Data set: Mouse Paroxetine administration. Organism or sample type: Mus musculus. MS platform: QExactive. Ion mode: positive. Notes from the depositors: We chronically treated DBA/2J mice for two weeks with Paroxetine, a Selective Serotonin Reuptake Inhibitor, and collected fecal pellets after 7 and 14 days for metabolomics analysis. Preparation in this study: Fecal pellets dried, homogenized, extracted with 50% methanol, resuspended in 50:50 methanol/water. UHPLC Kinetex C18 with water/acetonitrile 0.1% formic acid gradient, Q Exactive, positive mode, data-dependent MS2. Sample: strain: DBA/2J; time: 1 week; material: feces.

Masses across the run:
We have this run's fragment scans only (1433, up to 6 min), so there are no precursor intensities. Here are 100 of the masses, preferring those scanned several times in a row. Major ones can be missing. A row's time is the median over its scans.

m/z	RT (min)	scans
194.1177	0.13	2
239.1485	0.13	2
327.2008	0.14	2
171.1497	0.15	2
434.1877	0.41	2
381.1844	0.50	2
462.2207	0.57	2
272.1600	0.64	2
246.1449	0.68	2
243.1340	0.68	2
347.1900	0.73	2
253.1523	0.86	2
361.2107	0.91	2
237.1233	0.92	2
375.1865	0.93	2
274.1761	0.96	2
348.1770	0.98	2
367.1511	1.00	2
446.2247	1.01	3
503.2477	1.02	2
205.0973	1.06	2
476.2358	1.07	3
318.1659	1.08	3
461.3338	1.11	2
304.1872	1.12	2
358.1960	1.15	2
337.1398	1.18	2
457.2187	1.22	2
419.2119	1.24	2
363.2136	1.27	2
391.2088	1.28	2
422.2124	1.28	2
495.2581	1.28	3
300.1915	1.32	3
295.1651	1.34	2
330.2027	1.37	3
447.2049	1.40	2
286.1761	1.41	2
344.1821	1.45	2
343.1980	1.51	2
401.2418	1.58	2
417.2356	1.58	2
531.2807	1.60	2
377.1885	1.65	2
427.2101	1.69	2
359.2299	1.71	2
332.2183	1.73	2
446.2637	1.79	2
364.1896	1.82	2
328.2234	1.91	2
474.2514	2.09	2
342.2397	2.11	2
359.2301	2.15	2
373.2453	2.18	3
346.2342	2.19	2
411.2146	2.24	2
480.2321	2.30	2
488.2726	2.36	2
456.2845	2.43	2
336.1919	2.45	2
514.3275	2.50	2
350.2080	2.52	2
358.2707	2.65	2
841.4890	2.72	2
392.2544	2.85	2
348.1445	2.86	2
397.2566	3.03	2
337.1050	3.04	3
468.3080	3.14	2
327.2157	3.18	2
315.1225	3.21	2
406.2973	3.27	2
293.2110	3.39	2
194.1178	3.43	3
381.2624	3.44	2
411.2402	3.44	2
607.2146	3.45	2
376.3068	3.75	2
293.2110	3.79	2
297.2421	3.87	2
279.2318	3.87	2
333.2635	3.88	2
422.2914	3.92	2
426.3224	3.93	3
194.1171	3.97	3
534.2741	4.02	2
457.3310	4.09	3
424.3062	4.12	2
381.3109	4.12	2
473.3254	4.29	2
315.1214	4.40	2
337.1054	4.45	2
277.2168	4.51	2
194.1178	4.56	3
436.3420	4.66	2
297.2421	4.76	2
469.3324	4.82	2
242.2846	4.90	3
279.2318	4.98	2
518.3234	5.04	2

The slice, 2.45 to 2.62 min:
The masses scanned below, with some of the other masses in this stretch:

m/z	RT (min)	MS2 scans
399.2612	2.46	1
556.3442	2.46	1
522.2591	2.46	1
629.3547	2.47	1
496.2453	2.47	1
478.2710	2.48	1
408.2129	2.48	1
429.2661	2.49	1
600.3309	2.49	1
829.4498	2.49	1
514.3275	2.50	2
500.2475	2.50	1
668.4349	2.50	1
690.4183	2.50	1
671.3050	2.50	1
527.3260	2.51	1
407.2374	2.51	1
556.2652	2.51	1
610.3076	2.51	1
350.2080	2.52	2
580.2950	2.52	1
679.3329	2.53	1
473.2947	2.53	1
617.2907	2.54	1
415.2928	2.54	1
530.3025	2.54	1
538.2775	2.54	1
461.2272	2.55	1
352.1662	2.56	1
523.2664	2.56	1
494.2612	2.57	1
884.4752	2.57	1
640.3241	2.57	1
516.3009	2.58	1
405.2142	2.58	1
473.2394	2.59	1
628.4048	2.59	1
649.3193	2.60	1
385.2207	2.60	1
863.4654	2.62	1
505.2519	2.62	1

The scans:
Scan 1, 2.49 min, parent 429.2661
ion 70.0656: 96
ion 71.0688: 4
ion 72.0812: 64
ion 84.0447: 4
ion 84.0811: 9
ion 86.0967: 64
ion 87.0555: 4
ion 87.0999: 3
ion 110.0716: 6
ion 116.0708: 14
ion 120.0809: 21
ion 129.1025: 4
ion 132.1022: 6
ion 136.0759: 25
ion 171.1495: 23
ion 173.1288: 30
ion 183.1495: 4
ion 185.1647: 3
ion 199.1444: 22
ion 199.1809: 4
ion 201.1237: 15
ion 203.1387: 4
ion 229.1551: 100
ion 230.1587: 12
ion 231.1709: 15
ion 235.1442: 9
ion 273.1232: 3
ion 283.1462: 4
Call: By mass alone: 173.1288 C8H17N2O2+, 136.0759 C8H10NO+, 132.1022 C6H14NO2+, 116.0708 C5H10NO2+, 86.0967 C5H12N+, 84.0811 C5H10N+, 72.0812 C4H10N+, 70.0656 C4H8N+. Formula: undetermined. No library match.

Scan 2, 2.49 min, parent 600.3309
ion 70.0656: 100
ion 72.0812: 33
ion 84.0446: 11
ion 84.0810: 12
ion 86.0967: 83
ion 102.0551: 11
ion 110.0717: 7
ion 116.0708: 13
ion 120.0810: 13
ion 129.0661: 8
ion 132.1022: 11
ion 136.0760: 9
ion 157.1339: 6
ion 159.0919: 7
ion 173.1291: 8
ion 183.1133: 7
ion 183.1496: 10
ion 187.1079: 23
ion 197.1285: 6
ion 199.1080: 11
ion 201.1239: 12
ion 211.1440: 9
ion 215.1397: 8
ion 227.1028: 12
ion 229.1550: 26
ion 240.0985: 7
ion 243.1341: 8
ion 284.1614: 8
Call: By mass alone: 159.0919 C10H11N2+, 157.1339 C8H17N2O+, 136.0760 C8H10NO+, 132.1022 C6H14NO2+, 129.0661 C5H9N2O2+, 116.0708 C5H10NO2+, 102.0551 C4H8NO2+, 86.0967 C5H12N+, 84.0810 C5H10N+, 84.0446 C4H6NO+, 72.0812 C4H10N+, 70.0656 C4H8N+. Formula: undetermined. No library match.

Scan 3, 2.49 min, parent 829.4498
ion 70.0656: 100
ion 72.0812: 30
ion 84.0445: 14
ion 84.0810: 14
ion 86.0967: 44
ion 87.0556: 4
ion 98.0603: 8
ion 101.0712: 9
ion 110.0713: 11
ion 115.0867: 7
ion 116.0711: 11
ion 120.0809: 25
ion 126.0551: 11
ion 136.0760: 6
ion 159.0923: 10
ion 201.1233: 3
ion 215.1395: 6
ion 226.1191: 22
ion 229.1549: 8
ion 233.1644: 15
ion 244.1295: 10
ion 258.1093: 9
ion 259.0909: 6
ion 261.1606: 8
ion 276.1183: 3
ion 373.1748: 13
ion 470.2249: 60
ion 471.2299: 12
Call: By mass alone: 159.0923 C10H11N2+, 136.0760 C8H10NO+, 116.0711 C5H10NO2+, 115.0867 C5H11N2O+, 110.0713 C5H8N3+, 101.0712 C4H9N2O+, 98.0603 C5H8NO+, 86.0967 C5H12N+, 84.0810 C5H10N+, 84.0445 C4H6NO+, 72.0812 C4H10N+, 70.0656 C4H8N+. Formula: undetermined. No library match.

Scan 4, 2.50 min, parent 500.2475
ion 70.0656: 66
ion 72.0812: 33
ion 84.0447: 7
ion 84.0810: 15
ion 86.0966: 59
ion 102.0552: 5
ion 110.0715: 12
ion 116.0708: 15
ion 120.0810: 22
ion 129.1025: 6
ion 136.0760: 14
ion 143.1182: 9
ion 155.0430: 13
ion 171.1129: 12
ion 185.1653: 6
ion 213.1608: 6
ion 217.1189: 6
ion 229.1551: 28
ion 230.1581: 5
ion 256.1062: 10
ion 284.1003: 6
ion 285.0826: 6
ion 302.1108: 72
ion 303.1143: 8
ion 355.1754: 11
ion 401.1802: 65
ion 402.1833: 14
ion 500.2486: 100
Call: C23H35N5NaO6+; most likely C23H35N5O6 as [M+Na]+. No structure assigned. Another ion of the same compound would help confirm this. (p = 0.75).
Peaks:
  70.0656 C4H8N+
  72.0812 C4H10N+
  84.0447 C4H6NO+
  84.0810 C5H10N+
  86.0966 C5H12N+
  102.0552 C4H8NO2+
  110.0715 C5H8N3+
  116.0708 C5H10NO2+
  129.1025 C6H13N2O+
  136.0760 C8H10NO+
  143.1182 C7H15N2O+
  155.0430 C4H8N2NaO3+
  171.1129 C8H15N2O2+
  185.1653 C10H21N2O+
  217.1189 C9H17N2O4+
  229.1551 C11H21N2O3+
  256.1062 C12H15N3NaO2+
  285.0826 C10H13N4O6+
  401.1802 C18H26N4NaO5+ (loss of C5H9NO)
  500.2486 C23H35N5NaO6+ precursor

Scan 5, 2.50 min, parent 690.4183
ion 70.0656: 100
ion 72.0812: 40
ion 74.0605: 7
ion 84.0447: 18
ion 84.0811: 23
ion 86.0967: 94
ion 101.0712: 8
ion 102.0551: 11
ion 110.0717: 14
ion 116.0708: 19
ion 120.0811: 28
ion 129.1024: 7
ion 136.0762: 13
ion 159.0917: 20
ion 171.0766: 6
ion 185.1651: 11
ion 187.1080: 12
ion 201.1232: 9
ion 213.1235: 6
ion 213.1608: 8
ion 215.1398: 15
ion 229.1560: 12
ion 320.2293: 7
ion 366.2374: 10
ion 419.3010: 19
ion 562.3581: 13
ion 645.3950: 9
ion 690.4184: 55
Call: C32H57N7NaO8+; most likely C32H57N7O8 as [M+Na]+. No structure assigned. Another ion of the same compound would help confirm this. (p = 0.86).
Peaks:
  70.0656 C4H8N+
  72.0812 C4H10N+
  74.0605 C3H8NO+
  84.0447 C4H6NO+
  84.0811 C5H10N+
  86.0967 C5H12N+
  101.0712 C4H9N2O+
  102.0551 C4H8NO2+
  110.0717 C5H8N3+
  116.0708 C5H10NO2+
  129.1024 C6H13N2O+
  136.0762 C8H10NO+
  159.0917 C10H11N2+
  171.0766 C7H11N2O3+
  185.1651 C10H21N2O+
  187.1080 C8H15N2O3+
  201.1232 C9H17N2O3+
  213.1235 C10H17N2O3+
  320.2293 C13H30N5O4+
  645.3950 C31H54N6NaO7+ (loss of CH3NO)
  690.4184 C32H57N7NaO8+ precursor

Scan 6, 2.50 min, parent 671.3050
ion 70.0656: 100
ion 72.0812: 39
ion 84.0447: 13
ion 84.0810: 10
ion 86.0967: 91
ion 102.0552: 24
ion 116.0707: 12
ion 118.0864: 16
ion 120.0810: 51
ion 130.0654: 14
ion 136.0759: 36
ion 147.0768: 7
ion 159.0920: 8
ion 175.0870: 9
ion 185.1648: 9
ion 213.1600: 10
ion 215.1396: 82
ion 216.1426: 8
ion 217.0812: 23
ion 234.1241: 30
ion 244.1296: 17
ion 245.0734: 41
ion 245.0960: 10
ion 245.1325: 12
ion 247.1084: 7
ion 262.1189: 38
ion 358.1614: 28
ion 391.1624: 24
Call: Tentative composition C32H43N6O10+. The call may need more than this one scan. (p = 0.56).
Peaks:
  70.0656 C4H8N+
  72.0812 C4H10N+
  84.0447 C4H6NO+
  84.0810 C5H10N+
  86.0967 C5H12N+
  102.0552 C4H8NO2+
  116.0707 C5H10NO2+
  118.0864 C5H12NO2+
  130.0654 C9H8N+
  136.0759 C8H10NO+
  147.0768 C5H11N2O3+
  159.0920 C10H11N2+
  175.0870 C10H11N2O+
  185.1648 C10H21N2O+
  213.1600 C11H21N2O2+
  215.1396 C10H19N2O3+
  234.1241 C12H16N3O2+
  244.1296 C10H18N3O4+
  245.0734 C4H13N4O8+
  245.0960 C18H13O+
  245.1325 C19H17+
  247.1084 C13H15N2O3+
  262.1189 C13H16N3O3+

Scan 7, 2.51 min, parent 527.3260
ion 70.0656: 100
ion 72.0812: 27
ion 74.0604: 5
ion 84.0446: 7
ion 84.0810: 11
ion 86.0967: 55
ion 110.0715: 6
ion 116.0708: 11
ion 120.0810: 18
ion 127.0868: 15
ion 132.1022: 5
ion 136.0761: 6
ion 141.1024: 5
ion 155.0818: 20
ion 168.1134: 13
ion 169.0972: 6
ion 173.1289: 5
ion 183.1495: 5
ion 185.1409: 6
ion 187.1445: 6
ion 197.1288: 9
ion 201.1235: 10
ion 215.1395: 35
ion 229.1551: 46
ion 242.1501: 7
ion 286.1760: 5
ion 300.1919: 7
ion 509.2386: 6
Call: By mass alone: 155.0818 C7H11N2O2+, 141.1024 C7H13N2O+, 136.0761 C8H10NO+, 127.0868 C6H11N2O+, 116.0708 C5H10NO2+, 110.0715 C5H8N3+, 86.0967 C5H12N+, 84.0810 C5H10N+, 84.0446 C4H6NO+, 74.0604 C3H8NO+, 72.0812 C4H10N+, 70.0656 C4H8N+. Formula: undetermined. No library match.

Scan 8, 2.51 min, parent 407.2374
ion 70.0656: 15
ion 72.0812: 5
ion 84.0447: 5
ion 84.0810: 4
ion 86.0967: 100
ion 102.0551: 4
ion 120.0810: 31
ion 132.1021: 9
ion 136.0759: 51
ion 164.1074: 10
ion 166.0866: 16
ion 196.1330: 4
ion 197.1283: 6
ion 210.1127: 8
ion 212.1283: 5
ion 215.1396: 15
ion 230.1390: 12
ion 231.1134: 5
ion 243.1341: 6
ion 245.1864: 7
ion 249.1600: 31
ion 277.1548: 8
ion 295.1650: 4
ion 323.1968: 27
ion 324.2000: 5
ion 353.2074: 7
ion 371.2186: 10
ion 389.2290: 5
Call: By mass alone: 164.1074 C10H14NO+, 136.0759 C8H10NO+, 132.1021 C6H14NO2+, 86.0967 C5H12N+, 72.0812 C4H10N+, 70.0656 C4H8N+. Candidate ion formulas, none certain: C18H35N2O8+, score 0.21. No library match.

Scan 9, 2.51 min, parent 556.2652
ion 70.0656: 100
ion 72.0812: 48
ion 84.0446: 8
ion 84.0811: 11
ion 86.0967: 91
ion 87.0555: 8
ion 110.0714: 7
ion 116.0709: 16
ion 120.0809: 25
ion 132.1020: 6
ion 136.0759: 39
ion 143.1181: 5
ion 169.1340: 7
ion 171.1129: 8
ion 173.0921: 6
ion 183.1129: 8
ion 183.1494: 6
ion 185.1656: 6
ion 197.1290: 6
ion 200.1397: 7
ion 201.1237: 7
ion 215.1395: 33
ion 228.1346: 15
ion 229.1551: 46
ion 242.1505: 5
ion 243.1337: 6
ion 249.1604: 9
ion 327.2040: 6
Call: By mass alone: 173.0921 C7H13N2O3+, 169.1340 C9H17N2O+, 143.1181 C7H15N2O+, 136.0759 C8H10NO+, 116.0709 C5H10NO2+, 110.0714 C5H8N3+, 87.0555 C3H7N2O+, 86.0967 C5H12N+, 84.0811 C5H10N+, 84.0446 C4H6NO+, 72.0812 C4H10N+, 70.0656 C4H8N+. Candidate ion formulas, none certain: C29H38N3O8+, score 0.09. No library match.

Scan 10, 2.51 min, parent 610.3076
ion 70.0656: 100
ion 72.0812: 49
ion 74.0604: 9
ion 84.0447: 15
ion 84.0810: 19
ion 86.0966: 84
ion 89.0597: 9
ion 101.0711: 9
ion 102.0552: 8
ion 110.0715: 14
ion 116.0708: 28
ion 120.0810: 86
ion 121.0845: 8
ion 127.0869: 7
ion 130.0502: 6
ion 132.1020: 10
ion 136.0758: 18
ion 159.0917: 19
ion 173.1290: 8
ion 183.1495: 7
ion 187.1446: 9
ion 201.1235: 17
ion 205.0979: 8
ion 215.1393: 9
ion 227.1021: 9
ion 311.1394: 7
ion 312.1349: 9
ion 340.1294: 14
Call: Tentative composition C27H48NO14+. The call may need more than this one scan. (p = 0.58).
Peaks:
  89.0597 C4H9O2+

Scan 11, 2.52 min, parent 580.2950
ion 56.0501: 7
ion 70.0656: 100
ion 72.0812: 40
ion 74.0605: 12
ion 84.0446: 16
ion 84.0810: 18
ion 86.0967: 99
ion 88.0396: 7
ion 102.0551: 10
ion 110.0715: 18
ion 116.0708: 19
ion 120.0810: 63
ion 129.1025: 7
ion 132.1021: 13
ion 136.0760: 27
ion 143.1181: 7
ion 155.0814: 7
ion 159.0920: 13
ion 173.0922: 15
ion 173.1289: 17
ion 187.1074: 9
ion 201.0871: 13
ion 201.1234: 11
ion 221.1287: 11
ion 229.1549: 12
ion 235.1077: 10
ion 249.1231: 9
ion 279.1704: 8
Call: By mass alone: 173.1289 C8H17N2O2+, 173.0922 C7H13N2O3+, 159.0920 C10H11N2+, 143.1181 C7H15N2O+, 136.0760 C8H10NO+, 132.1021 C6H14NO2+, 129.1025 C6H13N2O+, 116.0708 C5H10NO2+, 102.0551 C4H8NO2+, 88.0396 C3H6NO2+, 86.0967 C5H12N+, 84.0810 C5H10N+, 84.0446 C4H6NO+, 74.0605 C3H8NO+, 72.0812 C4H10N+, 70.0656 C4H8N+, 56.0501 C3H6N+. Formula: undetermined. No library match.

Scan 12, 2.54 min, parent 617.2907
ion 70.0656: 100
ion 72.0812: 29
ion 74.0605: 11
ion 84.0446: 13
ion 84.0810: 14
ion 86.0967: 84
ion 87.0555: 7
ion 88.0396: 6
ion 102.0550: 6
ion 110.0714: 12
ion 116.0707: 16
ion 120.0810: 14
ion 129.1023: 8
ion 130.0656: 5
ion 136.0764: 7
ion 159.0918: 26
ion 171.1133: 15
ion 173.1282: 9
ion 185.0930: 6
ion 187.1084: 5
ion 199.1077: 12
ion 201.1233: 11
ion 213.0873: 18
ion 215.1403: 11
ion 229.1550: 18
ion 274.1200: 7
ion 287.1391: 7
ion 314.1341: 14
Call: By mass alone: 171.1133 C8H15N2O2+, 159.0918 C10H11N2+, 136.0764 C8H10NO+, 130.0656 C9H8N+, 116.0707 C5H10NO2+, 110.0714 C5H8N3+, 102.0550 C4H8NO2+, 88.0396 C3H6NO2+, 87.0555 C3H7N2O+, 86.0967 C5H12N+, 84.0810 C5H10N+, 84.0446 C4H6NO+, 74.0605 C3H8NO+, 72.0812 C4H10N+, 70.0656 C4H8N+. Candidate ion formulas, none certain: C28H45N2O13+, score 0.12. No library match.

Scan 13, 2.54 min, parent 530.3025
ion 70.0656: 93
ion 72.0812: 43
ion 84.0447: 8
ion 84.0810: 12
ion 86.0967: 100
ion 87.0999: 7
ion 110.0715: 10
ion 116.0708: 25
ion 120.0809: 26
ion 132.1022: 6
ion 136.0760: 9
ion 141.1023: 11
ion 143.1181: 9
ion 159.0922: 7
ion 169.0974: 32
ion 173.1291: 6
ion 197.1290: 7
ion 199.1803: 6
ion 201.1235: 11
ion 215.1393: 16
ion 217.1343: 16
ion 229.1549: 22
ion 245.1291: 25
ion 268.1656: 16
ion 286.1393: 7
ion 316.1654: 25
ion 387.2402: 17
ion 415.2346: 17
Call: By mass alone: 159.0922 C10H11N2+, 143.1181 C7H15N2O+, 136.0760 C8H10NO+, 132.1022 C6H14NO2+, 116.0708 C5H10NO2+, 110.0715 C5H8N3+, 86.0967 C5H12N+, 84.0810 C5H10N+, 84.0447 C4H6NO+, 72.0812 C4H10N+, 70.0656 C4H8N+. Formula: undetermined. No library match.

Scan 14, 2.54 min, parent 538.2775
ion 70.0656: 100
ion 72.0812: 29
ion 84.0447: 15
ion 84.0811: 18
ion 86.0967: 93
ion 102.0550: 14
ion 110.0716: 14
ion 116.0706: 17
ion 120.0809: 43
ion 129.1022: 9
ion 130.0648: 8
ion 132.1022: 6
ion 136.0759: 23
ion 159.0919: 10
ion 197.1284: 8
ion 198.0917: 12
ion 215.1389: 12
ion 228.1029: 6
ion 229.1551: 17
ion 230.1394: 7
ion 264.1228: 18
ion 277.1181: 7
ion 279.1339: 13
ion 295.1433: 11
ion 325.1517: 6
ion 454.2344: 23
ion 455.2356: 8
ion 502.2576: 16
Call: Neutral losses: 2 H2O to 502.2576. By mass alone: 159.0919 C10H11N2+, 136.0759 C8H10NO+, 132.1022 C6H14NO2+, 130.0648 C9H8N+, 116.0706 C5H10NO2+, 102.0550 C4H8NO2+, 86.0967 C5H12N+, 84.0811 C5H10N+, 84.0447 C4H6NO+, 72.0812 C4H10N+, 70.0656 C4H8N+. Formula: undetermined. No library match.

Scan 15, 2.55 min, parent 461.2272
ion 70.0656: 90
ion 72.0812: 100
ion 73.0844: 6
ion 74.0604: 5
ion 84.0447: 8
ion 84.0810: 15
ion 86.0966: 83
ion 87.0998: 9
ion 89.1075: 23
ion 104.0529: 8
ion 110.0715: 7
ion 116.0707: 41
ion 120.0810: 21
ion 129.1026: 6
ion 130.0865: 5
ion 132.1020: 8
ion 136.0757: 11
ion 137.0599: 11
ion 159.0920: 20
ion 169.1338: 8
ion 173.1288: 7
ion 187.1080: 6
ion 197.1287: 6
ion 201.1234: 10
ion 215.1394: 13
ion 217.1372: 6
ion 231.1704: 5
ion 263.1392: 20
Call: By mass alone: 173.1288 C8H17N2O2+, 159.0920 C10H11N2+, 130.0865 C6H12NO2+, 129.1026 C6H13N2O+, 116.0707 C5H10NO2+, 89.1075 C4H13N2+, 86.0966 C5H12N+, 84.0810 C5H10N+, 84.0447 C4H6NO+, 74.0604 C3H8NO+, 72.0812 C4H10N+, 70.0656 C4H8N+. Candidate ion formulas, none certain: C24H33N2O7+, score 0.14. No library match.

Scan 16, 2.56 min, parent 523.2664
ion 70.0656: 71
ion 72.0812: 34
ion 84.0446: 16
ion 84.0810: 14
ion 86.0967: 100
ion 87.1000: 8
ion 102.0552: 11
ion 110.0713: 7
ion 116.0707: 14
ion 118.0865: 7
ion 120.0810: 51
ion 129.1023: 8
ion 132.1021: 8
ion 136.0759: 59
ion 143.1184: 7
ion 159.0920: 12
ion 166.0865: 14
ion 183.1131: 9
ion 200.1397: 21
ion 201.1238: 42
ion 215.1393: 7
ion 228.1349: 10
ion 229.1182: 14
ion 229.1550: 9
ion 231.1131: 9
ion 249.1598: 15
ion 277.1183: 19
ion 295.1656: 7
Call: By mass alone: 159.0920 C10H11N2+, 143.1184 C7H15N2O+, 136.0759 C8H10NO+, 132.1021 C6H14NO2+, 118.0865 C5H12NO2+, 116.0707 C5H10NO2+, 110.0713 C5H8N3+, 102.0552 C4H8NO2+, 86.0967 C5H12N+, 84.0810 C5H10N+, 84.0446 C4H6NO+, 72.0812 C4H10N+, 70.0656 C4H8N+. Candidate ion formulas, none certain: C26H39N2O9+, score 0.17. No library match.

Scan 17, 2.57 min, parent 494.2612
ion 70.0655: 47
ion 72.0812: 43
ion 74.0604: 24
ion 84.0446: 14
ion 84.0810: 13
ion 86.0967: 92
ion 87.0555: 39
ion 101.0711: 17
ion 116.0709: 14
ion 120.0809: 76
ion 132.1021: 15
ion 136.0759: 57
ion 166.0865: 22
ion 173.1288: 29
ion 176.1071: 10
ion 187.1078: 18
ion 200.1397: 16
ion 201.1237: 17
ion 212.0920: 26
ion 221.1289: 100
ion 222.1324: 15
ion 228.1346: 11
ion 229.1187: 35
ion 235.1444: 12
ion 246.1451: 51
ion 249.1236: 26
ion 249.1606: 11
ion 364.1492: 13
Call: C23H36N5O7+; most likely C23H35N5O7 as [M+H]+. No structure assigned. (p = 0.89). Class: Polypeptides. A better scan would help confirm this.
Peaks:
  70.0655 C4H8N+
  72.0812 C4H10N+
  74.0604 C3H8NO+
  84.0446 C4H6NO+
  84.0810 C5H10N+
  86.0967 C5H12N+
  87.0555 C3H7N2O+
  101.0711 C4H9N2O+
  116.0709 C5H10NO2+
  132.1021 C6H14NO2+
  136.0759 C8H10NO+
  166.0865 C9H12NO2+
  173.1288 C8H17N2O2+
  176.1071 C11H14NO+
  187.1078 C8H15N2O3+
  200.1397 C9H18N3O2+
  201.1237 C9H17N2O3+
  212.0920 C10H14NO4+
  221.1289 C12H17N2O2+
  228.1346 C10H18N3O3+
  229.1187 C10H17N2O4+
  235.1444 C13H19N2O2+
  246.1451 C10H20N3O4+
  249.1236 C13H17N2O3+
  249.1606 C14H21N2O2+
  364.1492 C17H22N3O6+ (loss of C6H14N2O)

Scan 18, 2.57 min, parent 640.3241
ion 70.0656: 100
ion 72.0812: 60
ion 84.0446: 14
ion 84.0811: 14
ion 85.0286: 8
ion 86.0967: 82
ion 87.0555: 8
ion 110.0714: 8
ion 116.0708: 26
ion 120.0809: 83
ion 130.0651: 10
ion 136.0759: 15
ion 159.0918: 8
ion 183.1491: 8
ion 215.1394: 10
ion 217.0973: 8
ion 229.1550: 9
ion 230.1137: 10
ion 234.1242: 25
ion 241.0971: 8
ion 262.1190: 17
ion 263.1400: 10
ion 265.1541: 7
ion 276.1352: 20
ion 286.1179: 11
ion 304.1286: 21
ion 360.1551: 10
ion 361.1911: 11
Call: By mass alone: 159.0918 C10H11N2+, 136.0759 C8H10NO+, 130.0651 C9H8N+, 116.0708 C5H10NO2+, 110.0714 C5H8N3+, 87.0555 C3H7N2O+, 86.0967 C5H12N+, 85.0286 C4H5O2+, 84.0811 C5H10N+, 84.0446 C4H6NO+, 72.0812 C4H10N+, 70.0656 C4H8N+. Formula: undetermined. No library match.

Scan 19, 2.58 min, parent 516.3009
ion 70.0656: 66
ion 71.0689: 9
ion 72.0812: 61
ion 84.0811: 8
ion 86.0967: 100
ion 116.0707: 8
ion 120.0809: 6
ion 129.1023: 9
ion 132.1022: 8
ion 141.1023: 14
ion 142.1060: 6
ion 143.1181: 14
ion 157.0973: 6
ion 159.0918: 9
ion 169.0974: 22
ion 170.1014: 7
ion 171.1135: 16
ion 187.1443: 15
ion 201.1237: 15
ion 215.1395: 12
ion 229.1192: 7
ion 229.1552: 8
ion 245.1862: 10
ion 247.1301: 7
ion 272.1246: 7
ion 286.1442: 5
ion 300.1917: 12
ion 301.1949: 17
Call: C23H42N5O8+; most likely C23H41N5O8 as [M+H]+. No structure assigned. (p = 0.88).
Peaks:
  70.0656 C4H8N+
  72.0812 C4H10N+
  84.0811 C5H10N+
  86.0967 C5H12N+
  116.0707 C5H10NO2+
  129.1023 C6H13N2O+
  132.1022 C6H14NO2+
  141.1023 C7H13N2O+
  143.1181 C7H15N2O+
  157.0973 C7H13N2O2+
  159.0918 C10H11N2+
  169.0974 C8H13N2O2+
  171.1135 C8H15N2O2+
  187.1443 C9H19N2O2+
  201.1237 C9H17N2O3+
  215.1395 C10H19N2O3+
  229.1192 C10H17N2O4+
  229.1552 C11H21N2O3+
  245.1862 C12H25N2O3+
  247.1301 C10H19N2O5+
  272.1246 C11H18N3O5+
  300.1917 C14H26N3O4+

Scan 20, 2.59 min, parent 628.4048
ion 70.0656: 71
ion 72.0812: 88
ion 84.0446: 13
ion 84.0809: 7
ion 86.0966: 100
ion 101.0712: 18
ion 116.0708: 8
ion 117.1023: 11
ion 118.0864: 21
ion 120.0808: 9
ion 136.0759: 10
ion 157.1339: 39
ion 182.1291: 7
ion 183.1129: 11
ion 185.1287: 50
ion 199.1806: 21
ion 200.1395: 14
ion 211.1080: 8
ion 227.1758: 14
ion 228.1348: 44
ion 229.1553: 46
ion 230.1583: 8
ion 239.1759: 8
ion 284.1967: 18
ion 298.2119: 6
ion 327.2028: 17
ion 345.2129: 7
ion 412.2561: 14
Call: C29H54N7O8+; most likely C29H53N7O8 as [M+H]+. No structure assigned. (p = 0.88). Class: Carboxylic acids and derivatives. A better scan would help confirm this.
Peaks:
  70.0656 C4H8N+
  72.0812 C4H10N+
  84.0446 C4H6NO+
  84.0809 C5H10N+
  86.0966 C5H12N+
  101.0712 C4H9N2O+
  116.0708 C5H10NO2+
  117.1023 C5H13N2O+
  118.0864 C5H12NO2+
  136.0759 C8H10NO+
  157.1339 C8H17N2O+
  182.1291 C9H16N3O+
  183.1129 C9H15N2O2+
  185.1287 C9H17N2O2+
  199.1806 C11H23N2O+
  200.1395 C9H18N3O2+
  211.1080 C10H15N2O3+
  227.1758 C12H23N2O2+
  228.1348 C10H18N3O3+
  229.1553 C11H21N2O3+
  239.1759 C13H23N2O2+
  284.1967 C14H26N3O3+
  345.2129 C15H29N4O5+
  412.2561 C19H34N5O5+

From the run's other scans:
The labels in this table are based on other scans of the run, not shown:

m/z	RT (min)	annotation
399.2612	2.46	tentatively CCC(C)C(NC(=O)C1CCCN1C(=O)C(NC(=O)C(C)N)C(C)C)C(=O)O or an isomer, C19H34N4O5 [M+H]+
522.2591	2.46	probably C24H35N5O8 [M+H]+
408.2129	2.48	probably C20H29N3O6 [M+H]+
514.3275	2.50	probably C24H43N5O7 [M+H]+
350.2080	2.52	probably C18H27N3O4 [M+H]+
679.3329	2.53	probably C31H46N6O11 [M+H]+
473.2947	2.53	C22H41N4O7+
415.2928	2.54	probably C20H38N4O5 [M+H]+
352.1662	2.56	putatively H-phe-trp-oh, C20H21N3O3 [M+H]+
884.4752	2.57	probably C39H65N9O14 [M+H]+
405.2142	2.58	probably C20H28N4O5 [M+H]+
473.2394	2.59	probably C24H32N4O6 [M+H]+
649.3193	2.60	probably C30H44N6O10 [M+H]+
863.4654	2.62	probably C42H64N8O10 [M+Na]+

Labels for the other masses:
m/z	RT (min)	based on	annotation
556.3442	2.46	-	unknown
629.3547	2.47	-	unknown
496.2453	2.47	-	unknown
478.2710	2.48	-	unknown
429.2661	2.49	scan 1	unknown
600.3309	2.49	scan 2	unknown
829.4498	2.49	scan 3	unknown
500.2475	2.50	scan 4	probably C23H35N5O6 [M+Na]+
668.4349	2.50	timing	probably [M+H]+ of the molecule that gives 690.4183 (C32H57N7O8)
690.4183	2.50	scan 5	probably C32H57N7O8 [M+Na]+
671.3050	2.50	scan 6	tentatively C32H43N6O10+
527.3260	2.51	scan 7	unknown
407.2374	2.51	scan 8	unknown
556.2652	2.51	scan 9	unknown
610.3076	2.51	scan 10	tentatively C27H48NO14+
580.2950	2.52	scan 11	unknown
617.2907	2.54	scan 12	unknown
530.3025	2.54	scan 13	unknown
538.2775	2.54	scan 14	unknown
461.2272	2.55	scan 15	unknown
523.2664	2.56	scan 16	unknown
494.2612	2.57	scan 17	probably C23H35N5O7 [M+H]+
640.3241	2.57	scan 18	unknown
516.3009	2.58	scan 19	probably C23H41N5O8 [M+H]+
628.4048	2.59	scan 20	probably C29H53N7O8 [M+H]+
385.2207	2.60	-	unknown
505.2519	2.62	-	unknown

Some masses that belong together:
- At 2.50 min, 2 masses probably come from one molecule, C32H57N7O8: 690.4183 [M+Na]+ and 668.4349 [M+H]+.